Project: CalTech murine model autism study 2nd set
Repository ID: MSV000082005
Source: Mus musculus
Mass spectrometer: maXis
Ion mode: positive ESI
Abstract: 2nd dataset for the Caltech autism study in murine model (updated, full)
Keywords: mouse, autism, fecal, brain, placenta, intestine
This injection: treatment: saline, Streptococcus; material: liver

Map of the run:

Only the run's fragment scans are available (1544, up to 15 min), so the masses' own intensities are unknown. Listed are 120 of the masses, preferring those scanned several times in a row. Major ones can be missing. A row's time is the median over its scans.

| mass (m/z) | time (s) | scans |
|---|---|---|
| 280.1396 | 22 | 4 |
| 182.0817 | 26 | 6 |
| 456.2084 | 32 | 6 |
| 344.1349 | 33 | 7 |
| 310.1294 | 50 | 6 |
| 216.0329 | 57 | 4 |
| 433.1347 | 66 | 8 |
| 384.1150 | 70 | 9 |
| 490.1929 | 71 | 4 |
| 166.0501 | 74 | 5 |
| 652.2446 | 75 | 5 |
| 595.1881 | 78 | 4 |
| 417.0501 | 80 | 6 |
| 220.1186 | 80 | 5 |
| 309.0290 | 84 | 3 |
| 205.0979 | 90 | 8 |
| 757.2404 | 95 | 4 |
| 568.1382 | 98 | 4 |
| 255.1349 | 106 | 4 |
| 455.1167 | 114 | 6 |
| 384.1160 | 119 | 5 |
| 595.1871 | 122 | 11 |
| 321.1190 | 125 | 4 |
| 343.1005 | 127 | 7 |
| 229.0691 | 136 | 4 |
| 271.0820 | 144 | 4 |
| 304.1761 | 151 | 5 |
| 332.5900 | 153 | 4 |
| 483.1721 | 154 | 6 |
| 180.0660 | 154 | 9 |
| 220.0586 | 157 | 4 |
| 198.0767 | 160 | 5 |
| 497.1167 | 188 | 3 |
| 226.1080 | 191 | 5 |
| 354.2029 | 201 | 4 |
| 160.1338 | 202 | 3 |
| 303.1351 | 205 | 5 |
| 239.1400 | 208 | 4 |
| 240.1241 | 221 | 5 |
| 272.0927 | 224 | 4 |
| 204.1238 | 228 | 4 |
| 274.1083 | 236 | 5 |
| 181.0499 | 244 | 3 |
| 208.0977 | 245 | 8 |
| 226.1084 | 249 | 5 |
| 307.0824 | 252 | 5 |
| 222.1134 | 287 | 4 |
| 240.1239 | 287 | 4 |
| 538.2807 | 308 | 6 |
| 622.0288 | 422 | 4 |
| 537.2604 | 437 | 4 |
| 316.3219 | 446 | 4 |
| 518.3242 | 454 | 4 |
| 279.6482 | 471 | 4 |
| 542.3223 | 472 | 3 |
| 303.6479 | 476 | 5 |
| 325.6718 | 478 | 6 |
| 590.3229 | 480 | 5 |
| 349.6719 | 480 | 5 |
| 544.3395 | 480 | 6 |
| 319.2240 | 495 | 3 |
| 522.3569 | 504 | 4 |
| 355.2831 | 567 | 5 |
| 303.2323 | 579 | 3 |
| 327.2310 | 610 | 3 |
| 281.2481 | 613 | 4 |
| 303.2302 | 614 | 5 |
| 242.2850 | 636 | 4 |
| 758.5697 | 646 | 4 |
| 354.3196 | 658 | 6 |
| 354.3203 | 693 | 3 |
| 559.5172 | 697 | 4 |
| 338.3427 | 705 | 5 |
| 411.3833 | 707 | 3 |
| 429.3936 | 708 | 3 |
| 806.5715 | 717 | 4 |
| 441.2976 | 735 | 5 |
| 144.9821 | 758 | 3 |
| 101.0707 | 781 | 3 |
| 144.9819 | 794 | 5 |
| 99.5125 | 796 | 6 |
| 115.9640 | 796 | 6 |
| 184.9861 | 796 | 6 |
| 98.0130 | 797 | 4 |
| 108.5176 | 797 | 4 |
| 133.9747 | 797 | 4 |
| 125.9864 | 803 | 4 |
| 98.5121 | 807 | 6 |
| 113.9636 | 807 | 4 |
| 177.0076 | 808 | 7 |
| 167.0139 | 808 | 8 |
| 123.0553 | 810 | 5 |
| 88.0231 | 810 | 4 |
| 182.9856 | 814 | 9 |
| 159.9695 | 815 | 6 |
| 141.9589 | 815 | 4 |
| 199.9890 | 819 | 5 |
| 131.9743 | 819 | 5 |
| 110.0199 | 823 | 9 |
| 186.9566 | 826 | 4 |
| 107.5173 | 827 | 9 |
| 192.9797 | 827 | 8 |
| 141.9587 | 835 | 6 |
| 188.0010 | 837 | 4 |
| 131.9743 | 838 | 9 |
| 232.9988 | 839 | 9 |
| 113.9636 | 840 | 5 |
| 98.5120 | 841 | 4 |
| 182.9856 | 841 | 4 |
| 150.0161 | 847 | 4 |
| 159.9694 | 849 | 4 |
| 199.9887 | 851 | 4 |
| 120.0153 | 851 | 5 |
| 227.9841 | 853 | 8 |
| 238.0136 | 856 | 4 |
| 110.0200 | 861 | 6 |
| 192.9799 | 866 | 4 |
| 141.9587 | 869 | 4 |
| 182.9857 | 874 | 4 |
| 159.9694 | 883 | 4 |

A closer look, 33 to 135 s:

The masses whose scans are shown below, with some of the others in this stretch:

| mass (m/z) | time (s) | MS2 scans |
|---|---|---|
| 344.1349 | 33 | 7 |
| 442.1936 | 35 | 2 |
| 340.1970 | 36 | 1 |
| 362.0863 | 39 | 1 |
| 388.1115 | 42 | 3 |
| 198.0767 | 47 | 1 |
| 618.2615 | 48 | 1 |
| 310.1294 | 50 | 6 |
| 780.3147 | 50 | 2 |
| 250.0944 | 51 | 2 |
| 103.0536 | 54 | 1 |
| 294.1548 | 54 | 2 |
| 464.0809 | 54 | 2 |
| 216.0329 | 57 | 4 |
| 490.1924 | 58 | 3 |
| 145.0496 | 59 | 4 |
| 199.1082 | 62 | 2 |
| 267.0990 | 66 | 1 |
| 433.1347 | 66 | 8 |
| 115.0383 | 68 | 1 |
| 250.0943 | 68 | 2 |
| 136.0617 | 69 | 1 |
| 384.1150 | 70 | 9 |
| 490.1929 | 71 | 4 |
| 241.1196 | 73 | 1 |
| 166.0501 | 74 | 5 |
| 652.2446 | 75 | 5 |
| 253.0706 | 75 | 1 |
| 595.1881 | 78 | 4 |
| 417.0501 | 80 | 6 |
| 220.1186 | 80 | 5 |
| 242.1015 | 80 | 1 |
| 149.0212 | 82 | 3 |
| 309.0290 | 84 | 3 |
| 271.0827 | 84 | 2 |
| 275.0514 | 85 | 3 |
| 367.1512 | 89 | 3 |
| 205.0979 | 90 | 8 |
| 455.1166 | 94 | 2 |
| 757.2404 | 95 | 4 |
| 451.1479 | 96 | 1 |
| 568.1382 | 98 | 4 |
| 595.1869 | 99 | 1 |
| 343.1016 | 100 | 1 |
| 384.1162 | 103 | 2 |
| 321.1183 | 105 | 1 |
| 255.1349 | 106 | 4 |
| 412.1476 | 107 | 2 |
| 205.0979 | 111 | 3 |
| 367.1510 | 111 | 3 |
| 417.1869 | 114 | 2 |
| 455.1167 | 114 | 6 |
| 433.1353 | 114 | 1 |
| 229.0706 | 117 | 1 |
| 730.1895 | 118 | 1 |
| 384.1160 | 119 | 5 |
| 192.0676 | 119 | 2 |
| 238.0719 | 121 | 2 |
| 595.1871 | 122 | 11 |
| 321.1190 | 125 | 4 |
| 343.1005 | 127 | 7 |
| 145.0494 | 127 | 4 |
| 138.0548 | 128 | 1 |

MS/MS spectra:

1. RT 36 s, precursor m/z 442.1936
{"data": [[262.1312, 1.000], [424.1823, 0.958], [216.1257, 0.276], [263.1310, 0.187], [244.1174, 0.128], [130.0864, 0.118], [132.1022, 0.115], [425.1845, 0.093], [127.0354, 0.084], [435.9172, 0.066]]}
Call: Tentative composition C17H32NO12+. A better scan would help confirm this.

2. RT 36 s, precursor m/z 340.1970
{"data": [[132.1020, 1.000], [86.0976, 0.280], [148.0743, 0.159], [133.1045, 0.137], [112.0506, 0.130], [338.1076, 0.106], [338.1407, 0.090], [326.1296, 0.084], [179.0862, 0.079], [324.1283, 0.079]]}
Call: Low-mass fragments fit 86.0976 C5H12N+. Often a marker: 86.0976 (leucine or isoleucine immonium); isomers are possible. Formula candidates: C14H30NO8+ 0.28.

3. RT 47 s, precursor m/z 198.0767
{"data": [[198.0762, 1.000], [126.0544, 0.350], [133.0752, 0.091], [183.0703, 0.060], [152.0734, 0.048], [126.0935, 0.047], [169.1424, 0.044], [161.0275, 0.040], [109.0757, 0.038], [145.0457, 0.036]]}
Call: Ion C9H12NO4+, likely [M+H]+ of C9H11NO4; structure open.

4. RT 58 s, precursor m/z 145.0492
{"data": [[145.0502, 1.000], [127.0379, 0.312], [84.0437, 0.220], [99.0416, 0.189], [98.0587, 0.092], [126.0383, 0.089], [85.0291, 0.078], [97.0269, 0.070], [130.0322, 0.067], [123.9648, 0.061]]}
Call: Composition C6H9O4+; not identified further.

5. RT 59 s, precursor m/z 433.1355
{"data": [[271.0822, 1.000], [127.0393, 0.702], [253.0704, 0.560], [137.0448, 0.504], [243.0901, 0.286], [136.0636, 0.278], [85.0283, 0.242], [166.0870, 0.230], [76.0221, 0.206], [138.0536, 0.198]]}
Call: Composition C18H25O12+; not identified further. A better scan would help confirm this.

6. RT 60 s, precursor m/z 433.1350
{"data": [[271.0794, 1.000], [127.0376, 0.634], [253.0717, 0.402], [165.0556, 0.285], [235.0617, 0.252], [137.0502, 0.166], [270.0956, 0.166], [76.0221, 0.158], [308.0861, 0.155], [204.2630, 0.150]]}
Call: Composition C18H25O12+; not identified further.

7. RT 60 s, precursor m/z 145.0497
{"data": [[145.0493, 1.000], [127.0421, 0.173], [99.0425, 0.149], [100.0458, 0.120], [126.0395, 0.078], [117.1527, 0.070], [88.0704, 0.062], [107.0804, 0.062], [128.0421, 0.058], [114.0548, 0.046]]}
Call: Composition C6H9O4+; not identified further.

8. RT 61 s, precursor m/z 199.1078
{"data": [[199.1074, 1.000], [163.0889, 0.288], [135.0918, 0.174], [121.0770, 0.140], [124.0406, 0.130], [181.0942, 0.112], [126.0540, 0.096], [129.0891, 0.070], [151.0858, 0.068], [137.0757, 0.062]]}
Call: Ion C9H15N2O3+, likely [M+H]+ of C9H14N2O3; structure open.

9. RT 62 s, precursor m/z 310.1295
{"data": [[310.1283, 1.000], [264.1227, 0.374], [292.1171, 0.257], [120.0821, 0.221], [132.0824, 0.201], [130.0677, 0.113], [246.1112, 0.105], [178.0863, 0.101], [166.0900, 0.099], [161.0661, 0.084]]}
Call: Ion C15H20NO6+, likely [M+H]+ of C15H19NO6; structure open. (p = 0.70).
Peak formulas, by exact mass:
120.0821 C8H10N+
178.0863 C10H12NO2+
246.1112 C14H16NO3+
264.1227 C14H18NO4+
292.1171 C15H18NO5+
310.1283 C15H20NO6+ (precursor)

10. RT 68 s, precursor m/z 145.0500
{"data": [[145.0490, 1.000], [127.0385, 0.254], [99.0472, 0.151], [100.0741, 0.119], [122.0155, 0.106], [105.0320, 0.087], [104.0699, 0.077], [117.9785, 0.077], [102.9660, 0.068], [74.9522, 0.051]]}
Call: Composition C6H9O4+; not identified further.

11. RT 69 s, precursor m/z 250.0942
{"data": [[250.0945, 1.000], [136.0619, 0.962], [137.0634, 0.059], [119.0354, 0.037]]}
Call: Ion C10H12N5O3+, likely [M+H]+ of C10H11N5O3; structure open. (p = 0.85).
Possible structures for C10H11N5O3 [M+H]+ (probability):
Nc1ncnc2c1ncn2C1OC(CO)C=C1O (10%)
Nc1ncnc2c1ncn2C1C=C(O)C(CO)O1 (in silico) (6%)
Nc1ncnc2c1ncn2C1OC(CO)C2OC21 (3%)
something else (81%)
Peak formulas, by exact mass:
136.0619 C5H6N5+
250.0945 C10H12N5O3+ (precursor)

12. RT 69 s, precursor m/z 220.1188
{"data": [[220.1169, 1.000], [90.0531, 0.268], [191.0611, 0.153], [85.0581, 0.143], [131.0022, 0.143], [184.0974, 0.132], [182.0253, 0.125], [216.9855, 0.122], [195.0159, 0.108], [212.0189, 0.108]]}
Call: Tentative composition C9H18NO5+.

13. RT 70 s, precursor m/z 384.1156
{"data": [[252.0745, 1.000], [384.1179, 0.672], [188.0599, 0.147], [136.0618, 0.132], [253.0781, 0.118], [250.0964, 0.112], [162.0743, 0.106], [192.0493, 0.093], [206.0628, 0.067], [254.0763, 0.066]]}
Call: Likely S-N6-succinyladenosine, O=C(O)CC(Nc1ncnc2c1ncn2C1OC(CO)C(O)C1O)C(=O)O (C14H17N5O8, [M+H]+). (p = 0.83).
Possible structures for C14H17N5O8 [M+H]+ (probability):
S-N6-succinyladenosine, O=C(O)CC(Nc1ncnc2c1ncn2C1OC(CO)C(O)C1O)C(=O)O (83%)
something else (17%)
Peak formulas, by exact mass:
188.0599 C10H8N2O2+•
250.0964 C12H14N2O4+•
384.1179 C14H18N5O8+ (precursor)

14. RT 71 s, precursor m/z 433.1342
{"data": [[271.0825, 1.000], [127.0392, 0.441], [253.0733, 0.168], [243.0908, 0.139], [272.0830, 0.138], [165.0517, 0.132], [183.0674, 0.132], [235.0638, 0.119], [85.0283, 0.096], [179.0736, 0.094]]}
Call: Tentative composition C18H25O12+. A better scan would help confirm this. (p = 0.85).
Peak formulas, by exact mass:
85.0283 C4H5O2+
127.0392 C6H7O3+
271.0825 C12H15O7+

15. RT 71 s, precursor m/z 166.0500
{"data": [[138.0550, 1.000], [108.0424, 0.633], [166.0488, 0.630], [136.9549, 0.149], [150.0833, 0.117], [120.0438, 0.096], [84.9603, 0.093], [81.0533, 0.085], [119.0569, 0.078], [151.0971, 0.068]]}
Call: Ion C8H8NO3+, likely [M+H]+ of C8H7NO3; structure open. A better scan would help confirm this. (p = 0.83).
Possible structures for C8H7NO3 [M+H]+ (probability):
5-Pyridoxolactone, Cc1ncc2c(c1O)COC2=O (17%)
4-Pyridoxolactone, Cc1ncc2c(c1O)C(=O)OC2 (6%)
4-methoxypyridine-2,6-dicarbaldehyde, COc1cc(C=O)nc(C=O)c1 (5%)
something else (72%)
Peak formulas, by exact mass:
120.0438 C7H6NO+
138.0550 C7H8NO2+
166.0488 C8H8NO3+ (precursor)

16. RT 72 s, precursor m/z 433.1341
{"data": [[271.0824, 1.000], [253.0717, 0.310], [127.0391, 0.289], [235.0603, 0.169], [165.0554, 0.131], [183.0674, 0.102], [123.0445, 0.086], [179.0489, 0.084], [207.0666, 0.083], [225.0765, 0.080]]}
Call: Ion C18H25O12+, likely [M+H]+ of C18H24O12; structure open. (p = 0.74).
Peak formulas, by exact mass:
123.0445 C7H7O2+
127.0391 C6H7O3+
165.0554 C9H9O3+
179.0489 C13H7O+
207.0666 C11H11O4+
225.0765 C11H13O5+
235.0603 C12H11O5+
253.0717 C12H13O6+
271.0824 C12H15O7+

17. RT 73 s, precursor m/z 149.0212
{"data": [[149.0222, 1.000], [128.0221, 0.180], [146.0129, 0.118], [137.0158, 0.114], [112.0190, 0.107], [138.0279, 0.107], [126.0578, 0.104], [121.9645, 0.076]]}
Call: Tentative composition C6H6NaO3+. This ion alone may not settle the call.

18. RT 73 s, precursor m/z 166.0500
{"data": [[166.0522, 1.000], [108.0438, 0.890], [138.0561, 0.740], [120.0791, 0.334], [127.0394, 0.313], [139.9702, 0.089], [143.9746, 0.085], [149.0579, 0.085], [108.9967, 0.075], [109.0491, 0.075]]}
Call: Precursor loses CO to 138.0561. Low-mass fragments fit 138.0561 C7H8NO2+.

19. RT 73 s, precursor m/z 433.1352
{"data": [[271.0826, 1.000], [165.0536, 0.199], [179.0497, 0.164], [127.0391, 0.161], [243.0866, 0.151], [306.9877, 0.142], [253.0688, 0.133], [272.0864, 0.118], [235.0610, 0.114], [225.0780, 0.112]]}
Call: Ion C18H25O12+, likely [M+H]+ of C18H24O12; structure open. (p = 0.73).
Peak formulas, by exact mass:
127.0391 C6H7O3+
165.0536 C9H9O3+
179.0497 C13H7O+
235.0610 C12H11O5+
243.0866 C11H15O6+
271.0826 C12H15O7+

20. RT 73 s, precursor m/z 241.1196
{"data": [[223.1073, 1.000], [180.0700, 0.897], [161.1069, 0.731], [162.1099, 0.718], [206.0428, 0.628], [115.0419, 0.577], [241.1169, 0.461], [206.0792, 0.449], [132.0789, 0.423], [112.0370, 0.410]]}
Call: Tentative composition C11H17N2O4+. A better scan would help confirm this.

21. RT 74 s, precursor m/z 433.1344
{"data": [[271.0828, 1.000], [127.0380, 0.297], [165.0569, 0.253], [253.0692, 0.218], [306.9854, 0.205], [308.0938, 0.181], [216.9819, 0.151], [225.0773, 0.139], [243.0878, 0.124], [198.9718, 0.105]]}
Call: Ion C18H25O12+, likely [M+H]+ of C18H24O12; structure open. (p = 0.71).
Peak formulas, by exact mass:
127.0380 C6H7O3+
225.0773 C11H13O5+
243.0878 C11H15O6+
253.0692 C12H13O6+
271.0828 C12H15O7+

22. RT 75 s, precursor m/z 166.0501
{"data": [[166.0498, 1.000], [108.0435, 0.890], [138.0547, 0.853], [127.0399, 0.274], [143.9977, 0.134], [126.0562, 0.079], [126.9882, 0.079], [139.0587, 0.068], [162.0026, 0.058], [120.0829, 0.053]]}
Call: Composition C8H8NO3+; not identified further. (p = 0.99).
Peak formulas, by exact mass:
108.0435 C6H6NO+
127.0399 C6H7O3+
138.0547 C7H8NO2+
166.0498 C8H8NO3+ (precursor)

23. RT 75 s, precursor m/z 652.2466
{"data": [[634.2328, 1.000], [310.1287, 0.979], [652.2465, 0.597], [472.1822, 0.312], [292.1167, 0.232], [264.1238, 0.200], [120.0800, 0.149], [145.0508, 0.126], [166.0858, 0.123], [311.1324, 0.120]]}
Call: Tentative composition C27H42NO17+. A better scan would help confirm this. (p = 0.84).
Peak formulas, by exact mass:
120.0800 C8H10N+
145.0508 C6H9O4+
166.0858 C9H12NO2+
264.1238 C14H18NO4+
292.1167 C15H18NO5+
310.1287 C15H20NO6+
472.1822 C21H30NO11+
634.2328 C27H40NO16+
652.2465 C27H42NO17+ (precursor)

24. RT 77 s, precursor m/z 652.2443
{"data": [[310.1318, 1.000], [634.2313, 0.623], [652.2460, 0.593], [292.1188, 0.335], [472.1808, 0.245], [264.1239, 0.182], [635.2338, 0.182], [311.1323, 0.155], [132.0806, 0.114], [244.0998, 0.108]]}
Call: Ion C27H42NO17+, likely [M+H]+ of C27H41NO17; structure open. (p = 0.95).
Peak formulas, by exact mass:
132.0806 C9H10N+
264.1239 C14H18NO4+
292.1188 C15H18NO5+
472.1808 C21H30NO11+
634.2313 C27H40NO16+
652.2460 C27H42NO17+ (precursor)

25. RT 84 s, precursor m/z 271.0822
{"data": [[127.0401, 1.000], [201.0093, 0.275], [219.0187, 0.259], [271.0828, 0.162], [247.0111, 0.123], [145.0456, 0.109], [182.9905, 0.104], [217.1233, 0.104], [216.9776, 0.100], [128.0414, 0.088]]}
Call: Tentative composition C12H15O7+. (p = 0.59).
Peak formulas, by exact mass:
127.0401 C6H7O3+
271.0828 C12H15O7+ (precursor)

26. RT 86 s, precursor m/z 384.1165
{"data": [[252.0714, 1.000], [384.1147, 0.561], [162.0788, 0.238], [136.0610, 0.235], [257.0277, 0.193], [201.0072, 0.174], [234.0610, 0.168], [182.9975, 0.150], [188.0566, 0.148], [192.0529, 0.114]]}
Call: Tentative: S-N6-succinyladenosine (C14H17N5O8, [M+H]+), O=C(O)CC(Nc1ncnc2c1ncn2C1OC(CO)C(O)C1O)C(=O)O, or a close isomer. Belongs to Purine nucleosides.
Peak formulas, by exact mass:
192.0529 C7H6N5O2+
384.1147 C14H18N5O8+ (precursor)

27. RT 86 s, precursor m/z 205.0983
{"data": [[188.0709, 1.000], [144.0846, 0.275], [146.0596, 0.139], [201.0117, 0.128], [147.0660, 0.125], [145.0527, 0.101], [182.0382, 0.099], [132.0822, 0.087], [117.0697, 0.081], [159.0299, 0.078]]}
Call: Ion C11H13N2O2+, likely [M+H]+ of C11H12N2O2; structure open. (p = 0.95).
Possible structures for C11H12N2O2 [M+H]+ (probability):
2-(1H-indol-3-ylmethylamino)acetic acid, O=C(O)CNCc1c[nH]c2ccccc12 (29%)
Tryptophan, NC(Cc1c[nH]c2ccccc12)C(=O)O (7%)
something else (64%)
Peak formulas, by exact mass:
117.0697 C9H9+
132.0822 C9H10N+
145.0527 C9H7NO+•
146.0596 C9H8NO+
188.0709 C11H10NO2+

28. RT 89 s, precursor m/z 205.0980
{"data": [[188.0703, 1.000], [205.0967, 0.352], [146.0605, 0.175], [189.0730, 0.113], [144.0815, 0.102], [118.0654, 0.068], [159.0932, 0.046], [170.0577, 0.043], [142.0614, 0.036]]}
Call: Level 2: Tryptophan | C11H12N2O2 | [M+H]+ | NC(Cc1c[nH]c2ccccc12)C(=O)O Alternative with the same formula: O=C(O)CNCc1c[nH]c2ccccc12. Compound class: Indoles and derivatives.
Peak formulas, by exact mass:
118.0654 C8H8N+
144.0815 C10H10N+
146.0605 C9H8NO+
159.0932 C10H11N2+
188.0703 C11H10NO2+
205.0967 C11H13N2O2+ (precursor)

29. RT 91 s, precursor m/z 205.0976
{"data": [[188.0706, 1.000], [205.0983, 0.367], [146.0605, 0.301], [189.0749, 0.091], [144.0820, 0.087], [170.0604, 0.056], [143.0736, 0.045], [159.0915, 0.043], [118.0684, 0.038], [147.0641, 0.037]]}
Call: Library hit: Tryptophan; C11H12N2O2; [M+H]+; NC(Cc1c[nH]c2ccccc12)C(=O)O. The isomer O=C(O)CNCc1c[nH]c2ccccc12 fits about as well. Compound class: Organoheterocyclic compounds / Indoles and derivatives.
Peak formulas, by exact mass:
144.0820 C10H10N+
146.0605 C9H8NO+
159.0915 C10H11N2+
170.0604 C11H8NO+
188.0706 C11H10NO2+
205.0983 C11H13N2O2+ (precursor)

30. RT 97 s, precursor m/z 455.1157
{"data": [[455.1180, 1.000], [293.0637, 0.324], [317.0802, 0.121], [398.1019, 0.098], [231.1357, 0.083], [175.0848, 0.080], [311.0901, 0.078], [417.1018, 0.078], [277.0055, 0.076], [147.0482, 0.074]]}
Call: Tentative composition C18H24NaO12+. A better scan would help confirm this.

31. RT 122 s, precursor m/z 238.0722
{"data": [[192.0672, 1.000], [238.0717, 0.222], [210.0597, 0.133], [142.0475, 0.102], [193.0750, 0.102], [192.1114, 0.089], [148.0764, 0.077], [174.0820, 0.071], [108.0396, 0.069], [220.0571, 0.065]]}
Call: Ion C11H12NO5+, likely [M+H]+ of C11H11NO5; structure open. (p = 0.72).
Peak formulas, by exact mass:
148.0764 C9H10NO+
192.0672 C10H10NO3+
193.0750 C10H11NO3+•
238.0717 C11H12NO5+ (precursor)

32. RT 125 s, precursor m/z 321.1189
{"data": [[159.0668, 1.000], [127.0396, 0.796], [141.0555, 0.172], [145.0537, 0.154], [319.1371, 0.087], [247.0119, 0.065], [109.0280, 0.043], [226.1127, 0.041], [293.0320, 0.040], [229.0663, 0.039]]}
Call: Tentative composition C13H21O9+. A better scan would help confirm this.

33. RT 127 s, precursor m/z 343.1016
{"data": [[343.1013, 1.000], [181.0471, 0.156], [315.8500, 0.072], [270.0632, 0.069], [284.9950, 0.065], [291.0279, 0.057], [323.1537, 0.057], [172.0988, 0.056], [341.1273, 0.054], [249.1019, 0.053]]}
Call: Tentative composition C13H20NaO9+. This ion alone may not settle the call.

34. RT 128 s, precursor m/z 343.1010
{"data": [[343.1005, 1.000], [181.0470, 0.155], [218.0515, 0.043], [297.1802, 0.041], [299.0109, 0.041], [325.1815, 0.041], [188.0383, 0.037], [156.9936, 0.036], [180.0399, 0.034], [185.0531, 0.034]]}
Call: Tentative composition C13H20NaO9+. This ion alone may not settle the call.

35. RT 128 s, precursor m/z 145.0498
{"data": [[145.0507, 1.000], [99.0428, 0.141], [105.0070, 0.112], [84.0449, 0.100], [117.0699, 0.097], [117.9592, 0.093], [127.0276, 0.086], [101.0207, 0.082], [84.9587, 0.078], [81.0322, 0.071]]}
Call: Composition C6H9O4+; not identified further.

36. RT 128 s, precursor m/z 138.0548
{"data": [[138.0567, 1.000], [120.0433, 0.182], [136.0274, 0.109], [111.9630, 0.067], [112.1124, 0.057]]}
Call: Tentative composition C7H8NO2+. A better scan would help confirm this.

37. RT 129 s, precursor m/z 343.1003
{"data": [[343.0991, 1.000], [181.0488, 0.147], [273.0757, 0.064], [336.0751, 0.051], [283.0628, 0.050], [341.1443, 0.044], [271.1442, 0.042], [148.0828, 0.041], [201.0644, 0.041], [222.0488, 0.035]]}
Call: Tentative composition C13H20NaO9+. This ion alone may not settle the call.

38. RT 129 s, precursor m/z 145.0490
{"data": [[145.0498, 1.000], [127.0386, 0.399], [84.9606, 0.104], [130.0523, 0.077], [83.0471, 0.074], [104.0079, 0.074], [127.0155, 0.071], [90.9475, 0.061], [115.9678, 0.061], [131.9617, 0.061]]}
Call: Composition C6H9O4+; not identified further.

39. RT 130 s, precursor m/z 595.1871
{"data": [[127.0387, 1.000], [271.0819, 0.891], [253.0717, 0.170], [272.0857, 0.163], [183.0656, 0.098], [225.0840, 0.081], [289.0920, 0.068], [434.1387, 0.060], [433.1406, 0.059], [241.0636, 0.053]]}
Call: Tentative composition C24H35O17+. A better scan would help confirm this. (p = 0.73).
Peak formulas, by exact mass:
127.0387 C6H7O3+
183.0656 C9H11O4+
253.0717 C12H13O6+
271.0819 C12H15O7+
289.0920 C12H17O8+

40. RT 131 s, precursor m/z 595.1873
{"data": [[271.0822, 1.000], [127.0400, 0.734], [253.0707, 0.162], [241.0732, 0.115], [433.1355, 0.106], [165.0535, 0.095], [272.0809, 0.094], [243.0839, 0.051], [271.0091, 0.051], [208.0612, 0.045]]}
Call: Tentative composition C24H35O17+. A better scan would help confirm this. (p = 0.73).
Peak formulas, by exact mass:
127.0400 C6H7O3+
253.0707 C12H13O6+
271.0091 C10H7O9+
271.0822 C12H15O7+
433.1355 C18H25O12+

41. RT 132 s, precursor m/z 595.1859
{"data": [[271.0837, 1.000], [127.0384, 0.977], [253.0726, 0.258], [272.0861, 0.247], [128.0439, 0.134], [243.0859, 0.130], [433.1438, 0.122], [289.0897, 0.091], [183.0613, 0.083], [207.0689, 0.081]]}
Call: Tentative composition C24H35O17+. A better scan would help confirm this. (p = 0.68).
Peak formulas, by exact mass:
127.0384 C6H7O3+
243.0859 C11H15O6+
253.0726 C12H13O6+
271.0837 C12H15O7+

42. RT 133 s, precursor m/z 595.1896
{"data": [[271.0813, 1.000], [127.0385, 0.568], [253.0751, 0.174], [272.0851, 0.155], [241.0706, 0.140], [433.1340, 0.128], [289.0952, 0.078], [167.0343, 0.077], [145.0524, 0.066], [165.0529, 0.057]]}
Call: Tentative composition C24H35O17+. A better scan would help confirm this. (p = 0.70).
Peak formulas, by exact mass:
127.0385 C6H7O3+
167.0343 C8H7O4+
241.0706 C11H13O6+
271.0813 C12H15O7+
433.1340 C18H25O12+

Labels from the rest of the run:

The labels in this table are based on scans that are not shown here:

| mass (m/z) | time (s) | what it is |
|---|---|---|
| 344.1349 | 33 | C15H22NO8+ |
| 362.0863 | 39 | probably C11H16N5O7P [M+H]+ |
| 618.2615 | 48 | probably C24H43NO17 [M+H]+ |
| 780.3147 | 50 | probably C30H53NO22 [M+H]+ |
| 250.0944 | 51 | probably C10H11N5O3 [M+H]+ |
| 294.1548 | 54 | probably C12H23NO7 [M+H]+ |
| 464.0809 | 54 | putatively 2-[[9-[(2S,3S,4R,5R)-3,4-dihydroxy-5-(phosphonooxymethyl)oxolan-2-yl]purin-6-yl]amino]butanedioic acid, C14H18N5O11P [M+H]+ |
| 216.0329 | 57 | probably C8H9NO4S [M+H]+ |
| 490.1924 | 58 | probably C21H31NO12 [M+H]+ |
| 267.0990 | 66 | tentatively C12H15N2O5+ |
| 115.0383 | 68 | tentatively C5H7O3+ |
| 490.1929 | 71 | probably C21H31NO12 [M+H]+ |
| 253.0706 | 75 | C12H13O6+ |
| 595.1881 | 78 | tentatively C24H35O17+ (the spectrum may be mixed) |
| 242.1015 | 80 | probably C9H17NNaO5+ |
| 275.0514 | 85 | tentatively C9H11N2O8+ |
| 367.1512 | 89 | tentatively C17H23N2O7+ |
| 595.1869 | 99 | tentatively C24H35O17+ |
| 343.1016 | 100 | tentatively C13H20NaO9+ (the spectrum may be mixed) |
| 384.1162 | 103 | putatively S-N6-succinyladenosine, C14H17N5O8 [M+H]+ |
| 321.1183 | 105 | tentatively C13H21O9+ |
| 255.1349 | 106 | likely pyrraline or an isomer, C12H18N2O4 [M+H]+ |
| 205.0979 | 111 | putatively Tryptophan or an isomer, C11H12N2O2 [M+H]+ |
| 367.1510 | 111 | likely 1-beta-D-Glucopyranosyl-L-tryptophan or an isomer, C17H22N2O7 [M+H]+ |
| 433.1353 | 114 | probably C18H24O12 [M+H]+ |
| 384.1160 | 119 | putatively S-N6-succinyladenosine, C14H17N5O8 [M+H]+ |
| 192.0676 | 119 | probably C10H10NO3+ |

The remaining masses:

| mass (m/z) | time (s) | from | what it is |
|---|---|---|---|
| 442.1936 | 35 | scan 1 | tentatively C17H32NO12+ |
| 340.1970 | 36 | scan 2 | no label |
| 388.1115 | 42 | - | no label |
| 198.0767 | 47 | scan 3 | probably C9H11NO4 [M+H]+ |
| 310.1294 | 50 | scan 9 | probably C15H19NO6 [M+H]+ |
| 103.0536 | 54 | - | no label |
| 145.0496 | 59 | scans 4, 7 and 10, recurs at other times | probably C6H9O4+ (perhaps background, or a peak's tail) |
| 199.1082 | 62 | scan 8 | probably C9H14N2O3 [M+H]+ |
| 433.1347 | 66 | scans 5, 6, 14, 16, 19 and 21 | probably C18H24O12 [M+H]+ |
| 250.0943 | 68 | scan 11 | probably C10H11N5O3 [M+H]+ |
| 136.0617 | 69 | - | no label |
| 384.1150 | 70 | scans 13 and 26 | likely S-N6-succinyladenosine, C14H17N5O8 [M+H]+ |
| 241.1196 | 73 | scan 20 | tentatively C11H17N2O4+ |
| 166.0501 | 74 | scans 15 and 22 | probably C8H7NO3 [M+H]+ |
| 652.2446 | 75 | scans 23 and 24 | probably C27H41NO17 [M+H]+ |
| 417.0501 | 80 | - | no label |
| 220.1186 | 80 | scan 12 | tentatively C9H18NO5+ |
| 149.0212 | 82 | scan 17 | tentatively C6H6NaO3+ |
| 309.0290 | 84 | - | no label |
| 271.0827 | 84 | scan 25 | tentatively C12H15O7+ |
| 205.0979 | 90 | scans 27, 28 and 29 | putatively Tryptophan or an isomer, C11H12N2O2 [M+H]+ |
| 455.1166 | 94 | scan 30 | tentatively C18H24NaO12+ |
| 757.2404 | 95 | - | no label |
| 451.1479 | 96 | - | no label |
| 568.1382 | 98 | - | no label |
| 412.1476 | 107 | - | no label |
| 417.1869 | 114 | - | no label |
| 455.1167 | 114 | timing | probably [M+Na]+ of the molecule that gives 433.1353 (C18H24O12) |
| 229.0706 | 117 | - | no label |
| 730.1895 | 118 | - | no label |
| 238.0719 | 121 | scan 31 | probably C11H11NO5 [M+H]+ |
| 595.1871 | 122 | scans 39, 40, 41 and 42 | tentatively C24H35O17+ |
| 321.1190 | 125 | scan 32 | tentatively C13H21O9+ |
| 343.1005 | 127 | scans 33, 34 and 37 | tentatively C13H20NaO9+ |
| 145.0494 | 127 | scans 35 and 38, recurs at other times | probably C6H9O4+ (perhaps background, or a peak's tail) |
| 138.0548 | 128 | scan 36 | tentatively C7H8NO2+ |

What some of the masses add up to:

- At 114 s, 2 masses probably come from one molecule, C18H24O12: 433.1353 [M+H]+ and 455.1167 [M+Na]+.